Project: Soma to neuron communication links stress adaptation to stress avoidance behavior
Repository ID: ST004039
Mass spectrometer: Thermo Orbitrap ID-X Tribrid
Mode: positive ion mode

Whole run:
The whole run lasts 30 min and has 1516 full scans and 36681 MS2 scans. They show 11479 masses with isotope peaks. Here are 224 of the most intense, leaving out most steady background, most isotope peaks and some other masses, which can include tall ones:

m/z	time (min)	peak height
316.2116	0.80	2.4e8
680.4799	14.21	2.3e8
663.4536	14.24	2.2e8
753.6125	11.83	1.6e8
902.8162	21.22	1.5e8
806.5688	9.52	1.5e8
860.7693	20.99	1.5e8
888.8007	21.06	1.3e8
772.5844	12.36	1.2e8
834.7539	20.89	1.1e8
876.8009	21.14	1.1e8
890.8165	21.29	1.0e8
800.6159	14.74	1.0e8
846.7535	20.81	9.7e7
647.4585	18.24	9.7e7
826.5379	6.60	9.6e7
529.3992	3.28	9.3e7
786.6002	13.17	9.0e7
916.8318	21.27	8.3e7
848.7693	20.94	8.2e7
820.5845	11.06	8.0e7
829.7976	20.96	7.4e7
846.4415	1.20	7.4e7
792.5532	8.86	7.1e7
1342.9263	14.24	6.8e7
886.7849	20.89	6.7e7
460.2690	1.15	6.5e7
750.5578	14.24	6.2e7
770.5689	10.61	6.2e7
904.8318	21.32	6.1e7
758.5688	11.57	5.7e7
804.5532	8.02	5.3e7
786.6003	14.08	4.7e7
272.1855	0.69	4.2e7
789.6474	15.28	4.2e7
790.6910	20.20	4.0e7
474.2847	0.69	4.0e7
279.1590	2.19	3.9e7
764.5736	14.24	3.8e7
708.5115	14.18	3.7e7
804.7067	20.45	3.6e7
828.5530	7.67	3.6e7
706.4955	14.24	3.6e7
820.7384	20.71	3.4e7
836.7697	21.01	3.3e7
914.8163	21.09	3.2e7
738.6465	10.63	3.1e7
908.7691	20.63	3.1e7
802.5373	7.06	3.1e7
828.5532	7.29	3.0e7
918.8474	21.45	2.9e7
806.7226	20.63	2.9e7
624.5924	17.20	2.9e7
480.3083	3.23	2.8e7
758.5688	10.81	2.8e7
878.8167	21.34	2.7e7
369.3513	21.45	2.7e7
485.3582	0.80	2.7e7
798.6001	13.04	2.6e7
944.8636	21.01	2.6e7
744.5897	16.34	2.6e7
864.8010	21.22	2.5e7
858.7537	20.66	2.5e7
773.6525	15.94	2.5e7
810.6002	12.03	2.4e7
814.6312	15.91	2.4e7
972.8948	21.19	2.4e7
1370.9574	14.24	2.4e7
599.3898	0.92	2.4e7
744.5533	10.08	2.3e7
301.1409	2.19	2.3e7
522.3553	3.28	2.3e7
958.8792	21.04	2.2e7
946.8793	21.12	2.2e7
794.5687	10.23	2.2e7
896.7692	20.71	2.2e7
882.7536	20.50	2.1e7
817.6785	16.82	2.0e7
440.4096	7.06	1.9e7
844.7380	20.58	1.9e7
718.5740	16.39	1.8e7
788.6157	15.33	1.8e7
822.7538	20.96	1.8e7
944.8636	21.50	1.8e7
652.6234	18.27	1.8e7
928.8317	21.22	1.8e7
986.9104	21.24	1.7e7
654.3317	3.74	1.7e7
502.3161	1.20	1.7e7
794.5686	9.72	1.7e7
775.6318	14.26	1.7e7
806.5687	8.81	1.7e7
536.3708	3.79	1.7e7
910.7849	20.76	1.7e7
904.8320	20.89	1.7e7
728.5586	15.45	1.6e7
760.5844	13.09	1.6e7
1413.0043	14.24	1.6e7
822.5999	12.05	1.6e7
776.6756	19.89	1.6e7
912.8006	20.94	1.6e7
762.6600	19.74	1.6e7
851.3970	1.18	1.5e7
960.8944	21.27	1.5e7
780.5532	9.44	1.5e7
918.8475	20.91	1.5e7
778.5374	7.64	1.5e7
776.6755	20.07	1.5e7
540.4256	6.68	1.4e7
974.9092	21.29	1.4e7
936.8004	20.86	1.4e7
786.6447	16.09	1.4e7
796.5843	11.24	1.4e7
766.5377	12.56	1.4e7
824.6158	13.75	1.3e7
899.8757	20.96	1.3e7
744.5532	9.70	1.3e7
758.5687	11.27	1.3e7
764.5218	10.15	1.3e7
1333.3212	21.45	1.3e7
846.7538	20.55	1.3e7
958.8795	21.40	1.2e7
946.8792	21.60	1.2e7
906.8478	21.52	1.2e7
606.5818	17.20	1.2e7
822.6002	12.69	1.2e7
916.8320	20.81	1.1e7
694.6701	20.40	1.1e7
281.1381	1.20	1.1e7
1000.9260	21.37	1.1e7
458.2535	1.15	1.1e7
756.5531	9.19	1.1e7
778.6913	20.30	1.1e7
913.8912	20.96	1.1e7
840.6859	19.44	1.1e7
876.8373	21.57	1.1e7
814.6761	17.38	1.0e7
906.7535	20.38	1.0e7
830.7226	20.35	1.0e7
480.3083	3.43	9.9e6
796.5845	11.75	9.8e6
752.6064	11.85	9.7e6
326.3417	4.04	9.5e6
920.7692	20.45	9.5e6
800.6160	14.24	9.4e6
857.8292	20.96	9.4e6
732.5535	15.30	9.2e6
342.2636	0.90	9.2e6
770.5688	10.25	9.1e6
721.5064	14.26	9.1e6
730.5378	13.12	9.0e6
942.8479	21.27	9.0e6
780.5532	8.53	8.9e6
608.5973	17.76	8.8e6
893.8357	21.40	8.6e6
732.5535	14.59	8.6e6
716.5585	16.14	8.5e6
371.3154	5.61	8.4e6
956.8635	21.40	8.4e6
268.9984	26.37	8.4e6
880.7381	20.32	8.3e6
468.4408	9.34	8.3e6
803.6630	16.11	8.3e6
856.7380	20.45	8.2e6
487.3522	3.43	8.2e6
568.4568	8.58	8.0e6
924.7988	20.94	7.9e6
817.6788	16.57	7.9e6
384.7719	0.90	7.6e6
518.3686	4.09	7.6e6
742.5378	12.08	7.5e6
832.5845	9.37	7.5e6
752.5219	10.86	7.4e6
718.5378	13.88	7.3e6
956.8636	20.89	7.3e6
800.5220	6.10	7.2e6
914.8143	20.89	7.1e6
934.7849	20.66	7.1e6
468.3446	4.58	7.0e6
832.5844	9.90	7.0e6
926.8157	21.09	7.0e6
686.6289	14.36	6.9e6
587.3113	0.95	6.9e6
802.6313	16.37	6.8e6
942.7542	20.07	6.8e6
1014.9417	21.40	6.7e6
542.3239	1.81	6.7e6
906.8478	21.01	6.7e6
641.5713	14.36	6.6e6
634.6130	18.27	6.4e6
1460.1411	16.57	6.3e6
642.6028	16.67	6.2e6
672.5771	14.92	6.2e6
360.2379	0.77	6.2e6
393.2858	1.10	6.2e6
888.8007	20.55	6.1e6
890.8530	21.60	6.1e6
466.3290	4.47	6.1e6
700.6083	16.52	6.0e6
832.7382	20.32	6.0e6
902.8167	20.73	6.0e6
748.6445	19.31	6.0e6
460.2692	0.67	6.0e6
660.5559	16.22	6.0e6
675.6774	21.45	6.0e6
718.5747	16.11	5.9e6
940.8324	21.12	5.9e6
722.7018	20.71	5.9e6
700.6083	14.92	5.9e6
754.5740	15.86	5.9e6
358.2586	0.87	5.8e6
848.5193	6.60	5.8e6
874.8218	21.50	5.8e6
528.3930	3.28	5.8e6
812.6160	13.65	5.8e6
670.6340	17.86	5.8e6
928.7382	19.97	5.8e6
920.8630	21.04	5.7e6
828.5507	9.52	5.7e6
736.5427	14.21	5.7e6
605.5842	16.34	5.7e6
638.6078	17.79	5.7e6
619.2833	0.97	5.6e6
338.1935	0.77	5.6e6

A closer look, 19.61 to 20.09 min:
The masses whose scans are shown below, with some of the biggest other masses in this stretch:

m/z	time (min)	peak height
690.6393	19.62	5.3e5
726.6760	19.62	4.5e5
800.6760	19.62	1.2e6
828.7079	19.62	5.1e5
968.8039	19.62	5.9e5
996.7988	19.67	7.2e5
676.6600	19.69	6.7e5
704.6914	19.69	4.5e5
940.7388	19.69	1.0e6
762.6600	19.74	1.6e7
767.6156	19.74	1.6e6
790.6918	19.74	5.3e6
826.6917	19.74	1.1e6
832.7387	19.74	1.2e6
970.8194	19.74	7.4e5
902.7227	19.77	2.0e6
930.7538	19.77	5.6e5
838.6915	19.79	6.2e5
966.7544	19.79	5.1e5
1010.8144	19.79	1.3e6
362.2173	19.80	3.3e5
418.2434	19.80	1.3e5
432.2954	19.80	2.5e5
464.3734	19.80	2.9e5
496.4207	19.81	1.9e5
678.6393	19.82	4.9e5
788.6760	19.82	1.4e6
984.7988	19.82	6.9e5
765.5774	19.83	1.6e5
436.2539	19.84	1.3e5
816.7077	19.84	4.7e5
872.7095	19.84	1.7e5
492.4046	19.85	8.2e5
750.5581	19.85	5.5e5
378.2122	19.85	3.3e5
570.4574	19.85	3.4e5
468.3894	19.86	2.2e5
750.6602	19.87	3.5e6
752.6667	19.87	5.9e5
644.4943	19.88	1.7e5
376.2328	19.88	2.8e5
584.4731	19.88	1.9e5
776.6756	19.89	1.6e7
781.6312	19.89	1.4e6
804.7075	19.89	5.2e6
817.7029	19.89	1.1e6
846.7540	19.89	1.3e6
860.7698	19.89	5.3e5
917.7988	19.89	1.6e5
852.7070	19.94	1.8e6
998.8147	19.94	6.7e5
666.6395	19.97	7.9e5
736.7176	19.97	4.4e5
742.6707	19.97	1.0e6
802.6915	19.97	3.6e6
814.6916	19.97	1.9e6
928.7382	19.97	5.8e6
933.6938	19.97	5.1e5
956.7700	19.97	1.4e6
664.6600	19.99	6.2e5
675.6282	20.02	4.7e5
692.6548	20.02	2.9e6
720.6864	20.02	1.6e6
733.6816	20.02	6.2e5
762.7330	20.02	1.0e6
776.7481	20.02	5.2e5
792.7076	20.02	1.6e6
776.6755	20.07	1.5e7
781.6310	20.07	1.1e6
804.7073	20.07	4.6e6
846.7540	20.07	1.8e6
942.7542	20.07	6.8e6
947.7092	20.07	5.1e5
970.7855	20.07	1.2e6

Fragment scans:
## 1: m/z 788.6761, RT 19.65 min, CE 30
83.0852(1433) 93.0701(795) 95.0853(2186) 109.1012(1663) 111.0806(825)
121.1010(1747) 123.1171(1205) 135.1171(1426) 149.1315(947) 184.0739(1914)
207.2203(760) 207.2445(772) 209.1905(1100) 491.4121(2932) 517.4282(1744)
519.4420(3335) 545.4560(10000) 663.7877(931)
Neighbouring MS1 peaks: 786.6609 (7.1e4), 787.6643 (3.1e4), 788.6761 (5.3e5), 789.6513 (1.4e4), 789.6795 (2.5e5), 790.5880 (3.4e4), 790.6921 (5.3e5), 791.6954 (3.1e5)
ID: C49H90NO6+; most likely C49H86O6 as [M+NH4]+. No structure assigned. (p = 0.98). Likely class: Glycerolipids.
Peak assignments: 83.0852 C6H11+; 93.0701 C7H9+; 95.0853 C7H11+; 109.1012 C8H13+; 111.0806 C7H11O+; 121.1010 C9H13+; 123.1171 C9H15+; 135.1171 C10H15+; 149.1315 C11H17+; 209.1905 C14H25O+; 545.4560 C35H61O4+

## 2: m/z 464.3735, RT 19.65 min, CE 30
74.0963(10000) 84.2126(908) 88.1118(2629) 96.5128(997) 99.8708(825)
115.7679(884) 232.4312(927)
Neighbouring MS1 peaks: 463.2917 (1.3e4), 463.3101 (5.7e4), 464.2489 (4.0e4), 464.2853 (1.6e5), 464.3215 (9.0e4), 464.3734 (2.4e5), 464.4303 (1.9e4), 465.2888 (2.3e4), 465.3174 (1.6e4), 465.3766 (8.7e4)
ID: Tentative composition C28H50NO4+. (p = 0.66) The spectrum may be mixed.
Peak assignments: 74.0963 C4H12N+; 88.1118 C5H14N+

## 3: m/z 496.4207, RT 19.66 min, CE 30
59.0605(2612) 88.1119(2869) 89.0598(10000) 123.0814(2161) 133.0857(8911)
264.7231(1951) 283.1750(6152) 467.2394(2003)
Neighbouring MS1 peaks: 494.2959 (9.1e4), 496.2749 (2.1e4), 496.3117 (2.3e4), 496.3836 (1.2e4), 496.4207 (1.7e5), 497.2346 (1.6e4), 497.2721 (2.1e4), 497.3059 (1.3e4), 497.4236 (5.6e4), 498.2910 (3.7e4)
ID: Tentative composition C26H58NO7+. (p = 0.68).
Peak assignments: 283.1750 C12H27O7+

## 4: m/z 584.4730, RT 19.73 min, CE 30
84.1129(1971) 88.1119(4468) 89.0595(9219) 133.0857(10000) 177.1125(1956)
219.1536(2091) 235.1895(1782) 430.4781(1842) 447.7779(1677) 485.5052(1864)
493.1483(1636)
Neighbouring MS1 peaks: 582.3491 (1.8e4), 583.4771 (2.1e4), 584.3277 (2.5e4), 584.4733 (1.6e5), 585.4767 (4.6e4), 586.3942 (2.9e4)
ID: Tentative composition C30H66NO9+. (p = 0.69).
Peak assignments: 89.0595 C4H9O2+; 133.0857 C6H13O3+; 177.1125 C8H17O4+; 235.1895 C12H27O4+

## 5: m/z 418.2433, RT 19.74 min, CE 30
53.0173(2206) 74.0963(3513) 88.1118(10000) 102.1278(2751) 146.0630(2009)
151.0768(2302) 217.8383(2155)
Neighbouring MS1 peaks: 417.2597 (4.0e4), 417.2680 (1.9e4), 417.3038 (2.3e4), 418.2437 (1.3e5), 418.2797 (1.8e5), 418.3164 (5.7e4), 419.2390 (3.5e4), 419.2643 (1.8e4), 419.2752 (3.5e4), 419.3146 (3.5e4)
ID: Low-mass fragments fit 102.1278 C6H16N+, 88.1118 C5H14N+, 74.0963 C4H12N+. Formula candidates: C20H36NO8+, score 0.36. The spectrum may be mixed.

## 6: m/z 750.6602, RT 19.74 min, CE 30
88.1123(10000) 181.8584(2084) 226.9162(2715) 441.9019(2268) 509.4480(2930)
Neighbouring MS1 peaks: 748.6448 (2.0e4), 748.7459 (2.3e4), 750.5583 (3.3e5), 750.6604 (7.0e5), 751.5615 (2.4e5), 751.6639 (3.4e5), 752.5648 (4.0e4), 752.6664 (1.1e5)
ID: Tentative composition C46H88NO6+. (p = 0.72)

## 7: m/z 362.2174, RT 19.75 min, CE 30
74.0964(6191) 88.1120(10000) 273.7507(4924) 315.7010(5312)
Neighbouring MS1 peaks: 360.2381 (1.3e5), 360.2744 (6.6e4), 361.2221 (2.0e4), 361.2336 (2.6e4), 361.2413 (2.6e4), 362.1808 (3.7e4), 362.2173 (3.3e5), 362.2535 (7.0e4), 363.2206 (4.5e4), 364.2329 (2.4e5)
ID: Tentative composition C17H32NO7+. A better scan would help confirm this. (p = 0.82).
Peak assignments: 74.0964 C4H12N+; 88.1120 C5H14N+
Candidates for C17H28O7 [M+NH4]+, with the chance of each: [6-oxo-6-(2-prop-2-enoyloxyethoxy)hexyl] 6-hydroxyhexanoate, C=CC(=O)OCCOC(=O)CCCCCOC(=O)CCCCCO: 0.19; none of these: 0.81

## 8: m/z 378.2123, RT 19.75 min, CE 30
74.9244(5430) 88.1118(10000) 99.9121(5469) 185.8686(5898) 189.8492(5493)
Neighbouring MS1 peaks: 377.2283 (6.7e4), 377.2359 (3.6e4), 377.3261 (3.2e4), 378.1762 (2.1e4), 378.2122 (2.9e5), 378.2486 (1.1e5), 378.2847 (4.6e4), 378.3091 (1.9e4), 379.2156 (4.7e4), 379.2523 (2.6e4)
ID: Tentative composition C17H32NO8+. A better scan would help confirm this. Much of the strong signal is not assigned to this ion.

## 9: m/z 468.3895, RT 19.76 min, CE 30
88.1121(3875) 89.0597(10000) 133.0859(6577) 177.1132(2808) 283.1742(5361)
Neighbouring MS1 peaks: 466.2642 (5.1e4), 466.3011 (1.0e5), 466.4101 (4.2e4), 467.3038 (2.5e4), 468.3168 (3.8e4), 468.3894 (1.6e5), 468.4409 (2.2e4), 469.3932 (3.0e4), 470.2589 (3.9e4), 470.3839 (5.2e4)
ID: Tentative composition C24H54NO7+. (p = 0.72).
Peak assignments: 283.1742 C12H27O7+ (loss of C12H27N)

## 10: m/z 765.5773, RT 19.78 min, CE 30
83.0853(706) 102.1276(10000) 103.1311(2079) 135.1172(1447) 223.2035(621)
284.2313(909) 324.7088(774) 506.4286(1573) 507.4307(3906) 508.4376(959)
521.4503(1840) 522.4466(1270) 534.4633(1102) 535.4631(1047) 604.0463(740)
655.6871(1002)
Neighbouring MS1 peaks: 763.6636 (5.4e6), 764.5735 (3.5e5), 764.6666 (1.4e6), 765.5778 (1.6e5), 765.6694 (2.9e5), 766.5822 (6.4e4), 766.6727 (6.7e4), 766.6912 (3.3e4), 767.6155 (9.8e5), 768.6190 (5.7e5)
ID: Low-mass fragments fit 102.1276 C6H16N+, 83.0853 C6H11+. The spectrum may be mixed.

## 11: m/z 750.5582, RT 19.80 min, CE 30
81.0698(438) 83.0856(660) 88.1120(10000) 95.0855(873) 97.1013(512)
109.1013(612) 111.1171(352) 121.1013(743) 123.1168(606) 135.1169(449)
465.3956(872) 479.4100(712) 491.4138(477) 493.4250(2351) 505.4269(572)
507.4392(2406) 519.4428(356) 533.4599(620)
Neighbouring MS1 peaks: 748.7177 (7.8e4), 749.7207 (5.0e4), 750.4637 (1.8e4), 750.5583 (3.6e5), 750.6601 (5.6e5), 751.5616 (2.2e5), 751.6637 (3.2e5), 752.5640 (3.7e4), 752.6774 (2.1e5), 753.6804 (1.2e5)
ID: Low-mass fragments fit 123.1168 C9H15+, 121.1013 C9H13+, 109.1013 C8H13+, 97.1013 C7H13+, 95.0855 C7H11+, 88.1120 C5H14N+, 83.0856 C6H11+. The spectrum may be mixed.

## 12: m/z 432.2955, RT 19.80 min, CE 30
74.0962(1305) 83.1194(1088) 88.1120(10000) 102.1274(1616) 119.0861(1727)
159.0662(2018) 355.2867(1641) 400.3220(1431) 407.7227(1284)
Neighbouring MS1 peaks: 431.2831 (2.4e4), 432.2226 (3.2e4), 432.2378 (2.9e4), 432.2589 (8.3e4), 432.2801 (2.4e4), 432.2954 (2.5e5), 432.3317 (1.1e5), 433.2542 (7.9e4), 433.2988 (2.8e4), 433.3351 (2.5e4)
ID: Tentative composition C22H42NO7+. (p = 0.72) The spectrum may be mixed.
Peak assignments: 74.0962 C4H12N+; 88.1120 C5H14N+; 102.1274 C6H16N+; 119.0861 C9H11+
Candidates for C22H38O7 [M+NH4]+, with the chance of each: Ascorbyl palmitate, CCCCCCCCCCCCCCCC(=O)OCC(O)C1OC(=O)C(O)=C1O: 0.14; none of these: 0.86

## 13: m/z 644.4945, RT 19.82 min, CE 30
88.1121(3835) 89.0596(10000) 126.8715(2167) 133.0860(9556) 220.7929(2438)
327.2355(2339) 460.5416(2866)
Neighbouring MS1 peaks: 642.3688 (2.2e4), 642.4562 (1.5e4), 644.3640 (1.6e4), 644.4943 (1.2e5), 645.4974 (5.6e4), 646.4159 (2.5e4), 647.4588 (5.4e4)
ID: Tentative composition C32H70NO11+. (p = 0.67).
Peak assignments: 89.0596 C4H9O2+; 133.0860 C6H13O3+

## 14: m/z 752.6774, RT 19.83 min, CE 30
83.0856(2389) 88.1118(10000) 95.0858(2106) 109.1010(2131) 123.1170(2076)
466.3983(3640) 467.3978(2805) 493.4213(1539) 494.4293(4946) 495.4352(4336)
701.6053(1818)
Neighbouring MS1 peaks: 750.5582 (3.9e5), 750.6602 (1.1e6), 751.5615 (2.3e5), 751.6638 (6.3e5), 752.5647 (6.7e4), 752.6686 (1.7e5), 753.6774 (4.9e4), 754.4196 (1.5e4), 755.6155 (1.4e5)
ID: The ion is C46H90NO6+.

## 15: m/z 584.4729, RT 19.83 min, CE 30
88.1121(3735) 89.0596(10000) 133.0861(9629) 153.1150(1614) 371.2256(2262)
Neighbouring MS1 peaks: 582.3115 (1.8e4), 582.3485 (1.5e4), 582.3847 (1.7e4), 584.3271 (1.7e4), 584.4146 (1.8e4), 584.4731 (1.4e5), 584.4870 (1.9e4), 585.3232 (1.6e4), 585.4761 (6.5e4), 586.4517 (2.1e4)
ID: Tentative composition C30H66NO9+. (p = 0.72).
Peak assignments: 89.0596 C4H9O2+; 133.0861 C6H13O3+

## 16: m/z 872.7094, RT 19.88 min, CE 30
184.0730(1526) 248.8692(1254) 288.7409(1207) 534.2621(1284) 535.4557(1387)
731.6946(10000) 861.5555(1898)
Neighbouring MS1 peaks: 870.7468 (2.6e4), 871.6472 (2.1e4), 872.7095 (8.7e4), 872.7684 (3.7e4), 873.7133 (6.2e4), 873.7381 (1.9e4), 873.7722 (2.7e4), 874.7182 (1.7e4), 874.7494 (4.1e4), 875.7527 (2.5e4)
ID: Tentative composition C50H99NO8P+.

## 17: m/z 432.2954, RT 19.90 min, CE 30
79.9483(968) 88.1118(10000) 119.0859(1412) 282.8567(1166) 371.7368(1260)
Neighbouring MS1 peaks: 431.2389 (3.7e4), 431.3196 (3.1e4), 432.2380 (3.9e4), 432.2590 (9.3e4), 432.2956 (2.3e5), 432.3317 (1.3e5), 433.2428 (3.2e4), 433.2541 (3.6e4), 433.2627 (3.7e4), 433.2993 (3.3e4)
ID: Tentative composition C22H42NO7+. A better scan would help confirm this. (p = 0.71) The spectrum may be mixed.
Peak assignments: 88.1118 C5H14N+; 119.0859 C9H11+

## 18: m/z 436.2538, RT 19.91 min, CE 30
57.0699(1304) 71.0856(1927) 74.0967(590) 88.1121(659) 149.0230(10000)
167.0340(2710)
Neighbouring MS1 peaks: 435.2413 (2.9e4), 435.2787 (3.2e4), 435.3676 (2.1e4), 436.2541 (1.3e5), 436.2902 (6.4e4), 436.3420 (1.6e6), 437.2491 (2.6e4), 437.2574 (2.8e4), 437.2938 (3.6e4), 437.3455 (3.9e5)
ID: Low-mass fragments fit 88.1121 C5H14N+, 74.0967 C4H12N+, 71.0856 C5H11+, 57.0699 C4H9+. The spectrum may be mixed.

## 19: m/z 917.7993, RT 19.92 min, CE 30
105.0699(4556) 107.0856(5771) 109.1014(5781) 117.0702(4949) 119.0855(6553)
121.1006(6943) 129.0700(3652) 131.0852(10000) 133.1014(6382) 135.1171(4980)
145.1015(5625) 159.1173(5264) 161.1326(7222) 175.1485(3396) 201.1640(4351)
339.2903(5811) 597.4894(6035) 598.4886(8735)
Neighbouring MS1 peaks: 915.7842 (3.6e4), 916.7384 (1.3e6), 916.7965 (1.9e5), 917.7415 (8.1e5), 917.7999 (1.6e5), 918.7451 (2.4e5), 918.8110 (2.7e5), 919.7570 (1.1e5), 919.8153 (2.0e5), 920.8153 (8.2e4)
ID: Tentatively CCCCCCCCCCCCCCCCCCCCCC(=O)OCC1OC(OC2CCC3(C)C(=CCC4C3CCC3(C)C(C(C)CCC(CC)C(C)C)CCC43)C2)C(O)C(O)C1O or a related isomer (C57H102O7, [M+NH4]+). What was isolated is the M+1 isotope of that ion. (p = 0.68) The spectrum may be mixed.

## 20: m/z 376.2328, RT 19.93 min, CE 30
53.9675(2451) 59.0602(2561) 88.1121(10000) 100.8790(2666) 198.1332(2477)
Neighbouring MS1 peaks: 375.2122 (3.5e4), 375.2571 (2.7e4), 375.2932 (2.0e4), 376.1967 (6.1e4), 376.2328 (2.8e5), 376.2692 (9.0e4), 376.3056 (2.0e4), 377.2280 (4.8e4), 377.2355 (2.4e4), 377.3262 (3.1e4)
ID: Tentative composition C18H34NO7+. A better scan would help confirm this. Much of the strong signal is not assigned to this ion.

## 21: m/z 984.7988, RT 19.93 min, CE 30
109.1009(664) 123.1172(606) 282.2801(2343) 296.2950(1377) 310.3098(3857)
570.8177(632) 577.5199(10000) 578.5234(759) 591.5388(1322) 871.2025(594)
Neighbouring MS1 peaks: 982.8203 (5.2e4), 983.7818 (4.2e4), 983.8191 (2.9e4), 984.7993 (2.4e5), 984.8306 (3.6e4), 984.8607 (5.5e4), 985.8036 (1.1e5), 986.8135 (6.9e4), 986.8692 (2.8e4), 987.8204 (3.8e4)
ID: Tentatively CCCCCCCCC=CCCCCCCCCCCCCCC(=O)OC(COC(=O)CCCCCCCCC)COP(=O)(O)OCCNC(=O)CCCCCCCCCCCCCCCCC or a related isomer (C57H110NO9P, [M+H]+). (p = 0.52). Likely class: Glycerophospholipids.
Peak assignments: 109.1009 C8H13+; 123.1172 C9H15+; 296.2950 C19H38NO+; 310.3098 C20H40NO+

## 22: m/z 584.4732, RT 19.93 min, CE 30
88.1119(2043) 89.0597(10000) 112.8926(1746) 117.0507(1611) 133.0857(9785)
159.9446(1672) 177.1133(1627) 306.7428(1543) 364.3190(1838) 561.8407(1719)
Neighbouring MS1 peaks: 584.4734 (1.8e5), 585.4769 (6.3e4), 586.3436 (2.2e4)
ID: Tentative composition C30H66NO9+. A better scan would help confirm this. (p = 0.70).
Peak assignments: 89.0597 C4H9O2+; 133.0857 C6H13O3+

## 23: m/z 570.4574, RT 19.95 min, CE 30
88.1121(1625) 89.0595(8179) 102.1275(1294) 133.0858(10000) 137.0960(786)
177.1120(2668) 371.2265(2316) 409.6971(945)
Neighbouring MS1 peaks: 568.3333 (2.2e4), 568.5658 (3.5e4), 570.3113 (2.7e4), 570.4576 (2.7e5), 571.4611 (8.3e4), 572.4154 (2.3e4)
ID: C29H64NO9+; most likely C29H60O9 as [M+NH4]+. No structure assigned. (p = 0.93). Likely class: Organooxygen compounds.
Peak assignments: 89.0595 C4H9O2+; 133.0858 C6H13O3+; 137.0960 C9H13O+; 177.1120 C8H17O4+; 371.2265 C16H35O9+ (loss of C13H29N)
Candidates for C29H60O9 [M+NH4]+, with the chance of each: CCCCCCCCCCCC(C)OCCOCCOCCOCCOCCOCCOCCOCCO: 0.26; CCCCCCCCCCCCCOCCOCCOCCOCCOCCOCCOCCOCCO: 0.14; CCCCCCCCCCC(CC)OCCOCCOCCOCCOCCOCCOCCOCCO (in silico): 0.04; CCCCCCC(CCCCCC)OCCOCCOCCOCCOCCOCCOCCOCCO (in silico): 0.03; none of these: 0.53

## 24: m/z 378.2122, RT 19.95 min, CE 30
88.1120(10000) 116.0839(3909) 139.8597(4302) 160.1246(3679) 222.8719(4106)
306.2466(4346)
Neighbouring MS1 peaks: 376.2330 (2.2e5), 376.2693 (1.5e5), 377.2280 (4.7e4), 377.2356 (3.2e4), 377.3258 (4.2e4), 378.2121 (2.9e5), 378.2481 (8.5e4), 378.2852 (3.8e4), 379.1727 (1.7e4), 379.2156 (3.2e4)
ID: Tentative composition C17H32NO8+. A better scan would help confirm this. (p = 0.88).
Peak assignments: 88.1120 C5H14N+; 160.1246 C12H16+•

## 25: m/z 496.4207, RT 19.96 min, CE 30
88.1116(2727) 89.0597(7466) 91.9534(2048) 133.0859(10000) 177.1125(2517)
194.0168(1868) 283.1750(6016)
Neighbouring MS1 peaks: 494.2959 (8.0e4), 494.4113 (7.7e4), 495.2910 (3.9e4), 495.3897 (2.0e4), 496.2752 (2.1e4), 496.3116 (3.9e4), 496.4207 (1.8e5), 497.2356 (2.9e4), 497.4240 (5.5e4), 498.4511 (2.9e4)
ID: The ion is C26H58NO7+. (p = 0.92).
Peak assignments: 283.1750 C12H27O7+

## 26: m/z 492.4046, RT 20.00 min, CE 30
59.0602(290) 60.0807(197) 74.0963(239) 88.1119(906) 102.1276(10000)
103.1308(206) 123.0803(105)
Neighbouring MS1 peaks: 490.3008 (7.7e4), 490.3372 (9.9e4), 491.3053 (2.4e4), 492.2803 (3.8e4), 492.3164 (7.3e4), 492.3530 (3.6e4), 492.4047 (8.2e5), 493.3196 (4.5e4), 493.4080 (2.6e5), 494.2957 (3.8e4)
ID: Tentative composition C30H54NO4+. (p = 0.65).
Peak assignments: 88.1119 C5H14N+; 102.1276 C6H16N+

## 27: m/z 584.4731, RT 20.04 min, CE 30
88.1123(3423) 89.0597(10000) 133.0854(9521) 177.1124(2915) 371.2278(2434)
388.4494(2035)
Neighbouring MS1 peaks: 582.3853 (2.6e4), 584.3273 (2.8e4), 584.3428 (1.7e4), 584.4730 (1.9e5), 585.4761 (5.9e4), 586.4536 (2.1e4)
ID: The ion is C30H66NO9+. (p = 0.97). Likely class: Organooxygen compounds.
Peak assignments: 89.0597 C4H9O2+; 133.0854 C6H13O3+; 177.1124 C8H17O4+; 371.2278 C16H35O9+

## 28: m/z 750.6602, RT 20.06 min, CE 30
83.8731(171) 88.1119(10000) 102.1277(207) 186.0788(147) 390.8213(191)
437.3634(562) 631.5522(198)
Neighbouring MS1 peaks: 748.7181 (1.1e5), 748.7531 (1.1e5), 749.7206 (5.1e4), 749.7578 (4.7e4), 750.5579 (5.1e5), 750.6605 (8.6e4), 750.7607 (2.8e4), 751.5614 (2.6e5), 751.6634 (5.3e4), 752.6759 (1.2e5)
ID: Tentative composition C46H88NO6+. (p = 0.66) The spectrum may be mixed.

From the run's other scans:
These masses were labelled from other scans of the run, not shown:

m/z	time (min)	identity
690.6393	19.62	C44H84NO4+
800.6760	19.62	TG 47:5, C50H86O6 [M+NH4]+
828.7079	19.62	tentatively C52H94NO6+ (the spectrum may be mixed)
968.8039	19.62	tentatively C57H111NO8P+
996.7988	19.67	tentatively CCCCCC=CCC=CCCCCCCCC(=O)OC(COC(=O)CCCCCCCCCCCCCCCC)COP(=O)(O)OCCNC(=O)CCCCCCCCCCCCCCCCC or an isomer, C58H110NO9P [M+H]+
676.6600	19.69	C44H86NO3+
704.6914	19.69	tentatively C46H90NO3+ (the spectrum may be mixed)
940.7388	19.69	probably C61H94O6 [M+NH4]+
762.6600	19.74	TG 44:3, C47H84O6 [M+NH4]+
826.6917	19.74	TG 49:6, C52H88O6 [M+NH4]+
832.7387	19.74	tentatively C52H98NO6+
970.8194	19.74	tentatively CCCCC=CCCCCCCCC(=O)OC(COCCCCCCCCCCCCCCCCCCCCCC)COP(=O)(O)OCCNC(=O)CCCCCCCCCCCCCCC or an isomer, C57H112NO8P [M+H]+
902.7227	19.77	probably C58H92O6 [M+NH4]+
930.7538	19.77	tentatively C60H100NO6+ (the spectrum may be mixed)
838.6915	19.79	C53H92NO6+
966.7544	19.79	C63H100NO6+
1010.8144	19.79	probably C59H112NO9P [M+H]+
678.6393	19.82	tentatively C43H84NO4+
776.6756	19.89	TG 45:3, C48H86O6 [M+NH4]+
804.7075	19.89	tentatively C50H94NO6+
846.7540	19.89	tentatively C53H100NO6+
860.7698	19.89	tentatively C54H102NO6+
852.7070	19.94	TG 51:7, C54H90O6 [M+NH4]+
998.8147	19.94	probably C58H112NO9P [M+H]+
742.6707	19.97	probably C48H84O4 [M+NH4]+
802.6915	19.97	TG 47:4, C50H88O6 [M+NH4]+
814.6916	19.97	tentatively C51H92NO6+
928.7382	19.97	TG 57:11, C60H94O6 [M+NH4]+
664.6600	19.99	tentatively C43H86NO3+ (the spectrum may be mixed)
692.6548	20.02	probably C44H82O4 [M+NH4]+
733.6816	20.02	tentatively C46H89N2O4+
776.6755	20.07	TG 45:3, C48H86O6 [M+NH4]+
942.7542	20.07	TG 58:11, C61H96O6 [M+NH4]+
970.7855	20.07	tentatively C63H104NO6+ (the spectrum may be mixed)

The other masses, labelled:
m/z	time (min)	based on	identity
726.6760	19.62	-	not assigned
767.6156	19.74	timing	probably [M+Na]+ of the molecule that gives 762.6600 (TG 44:3)
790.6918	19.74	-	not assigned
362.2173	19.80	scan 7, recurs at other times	tentatively C17H32NO7+ (perhaps background, or a peak's tail)
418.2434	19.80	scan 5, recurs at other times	not assigned (perhaps background, or a peak's tail)
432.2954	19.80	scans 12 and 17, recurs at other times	tentatively C22H42NO7+ (the spectrum may be mixed) (perhaps background, or a peak's tail)
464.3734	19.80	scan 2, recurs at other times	tentatively C28H50NO4+ (the spectrum may be mixed) (perhaps background, or a peak's tail)
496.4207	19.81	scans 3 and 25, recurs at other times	tentatively C26H58NO7+ (perhaps background, or a peak's tail)
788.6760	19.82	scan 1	probably C49H86O6 [M+NH4]+
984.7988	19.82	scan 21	tentatively CCCCCCCCC=CCCCCCCCCCCCCCC(=O)OC(COC(=O)CCCCCCCCC)COP(=O)(O)OCCNC(=O)CCCCCCCCCCCCCCCCC or an isomer, C57H110NO9P [M+H]+
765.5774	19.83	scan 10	not assigned
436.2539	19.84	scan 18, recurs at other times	not assigned (perhaps background, or a peak's tail)
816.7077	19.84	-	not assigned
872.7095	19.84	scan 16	tentatively C50H99NO8P+
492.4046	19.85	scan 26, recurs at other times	tentatively C30H54NO4+ (perhaps background, or a peak's tail)
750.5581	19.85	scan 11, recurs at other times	not assigned (perhaps background, or a peak's tail)
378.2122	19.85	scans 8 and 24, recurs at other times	tentatively C17H32NO8+ (the spectrum may be mixed) (perhaps background, or a peak's tail)
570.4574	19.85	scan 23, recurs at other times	probably C29H60O9 [M+NH4]+ (perhaps background, or a peak's tail)
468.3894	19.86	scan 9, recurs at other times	tentatively C24H54NO7+ (perhaps background, or a peak's tail)
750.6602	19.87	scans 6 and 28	tentatively C46H88NO6+
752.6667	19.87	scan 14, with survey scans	probably an isotope peak of 750.6602, and not the ion that its scan alone suggests
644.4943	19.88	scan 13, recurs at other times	tentatively C32H70NO11+ (perhaps background, or a peak's tail)
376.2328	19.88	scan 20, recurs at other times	tentatively C18H34NO7+ (the spectrum may be mixed) (perhaps background, or a peak's tail)
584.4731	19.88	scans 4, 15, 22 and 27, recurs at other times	tentatively C30H66NO9+ (perhaps background, or a peak's tail)
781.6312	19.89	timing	probably [M+Na]+ of the molecule that gives 776.6756 (TG 45:3)
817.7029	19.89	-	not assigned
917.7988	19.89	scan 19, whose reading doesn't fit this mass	not assigned
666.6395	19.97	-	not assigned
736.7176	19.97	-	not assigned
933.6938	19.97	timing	probably [M+Na]+ of the molecule that gives 928.7382 (TG 57:11)
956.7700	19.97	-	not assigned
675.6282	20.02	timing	probably [M+H]+ of the molecule that gives 692.6548 (C44H82O4)
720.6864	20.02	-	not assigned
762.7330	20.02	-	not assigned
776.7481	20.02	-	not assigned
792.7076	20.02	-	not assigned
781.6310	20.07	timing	probably [M+Na]+ of the molecule that gives 776.6755 (TG 45:3)
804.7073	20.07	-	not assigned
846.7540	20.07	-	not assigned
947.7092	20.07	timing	probably [M+Na]+ of the molecule that gives 942.7542 (TG 58:11)

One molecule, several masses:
- At 19.74 min, 2 masses probably come from one molecule, TG 44:3 (C47H84O6): 762.6600 [M+NH4]+ and 767.6156 [M+Na]+.
- At 19.89 min, 2 masses probably come from one molecule, TG 45:3 (C48H86O6): 776.6756 [M+NH4]+ and 781.6312 [M+Na]+.
- At 19.97 min, 2 masses probably come from one molecule, TG 57:11 (C60H94O6): 928.7382 [M+NH4]+ and 933.6938 [M+Na]+.
- At 20.02 min, 2 masses probably come from one molecule, C44H82O4: 692.6548 [M+NH4]+ and 675.6282 [M+H]+.
- At 20.07 min, 2 masses probably come from one molecule, TG 45:3 (C48H86O6): 776.6755 [M+NH4]+ and 781.6310 [M+Na]+.
- At 20.07 min, 2 masses probably come from one molecule, TG 58:11 (C61H96O6): 942.7542 [M+NH4]+ and 947.7092 [M+Na]+.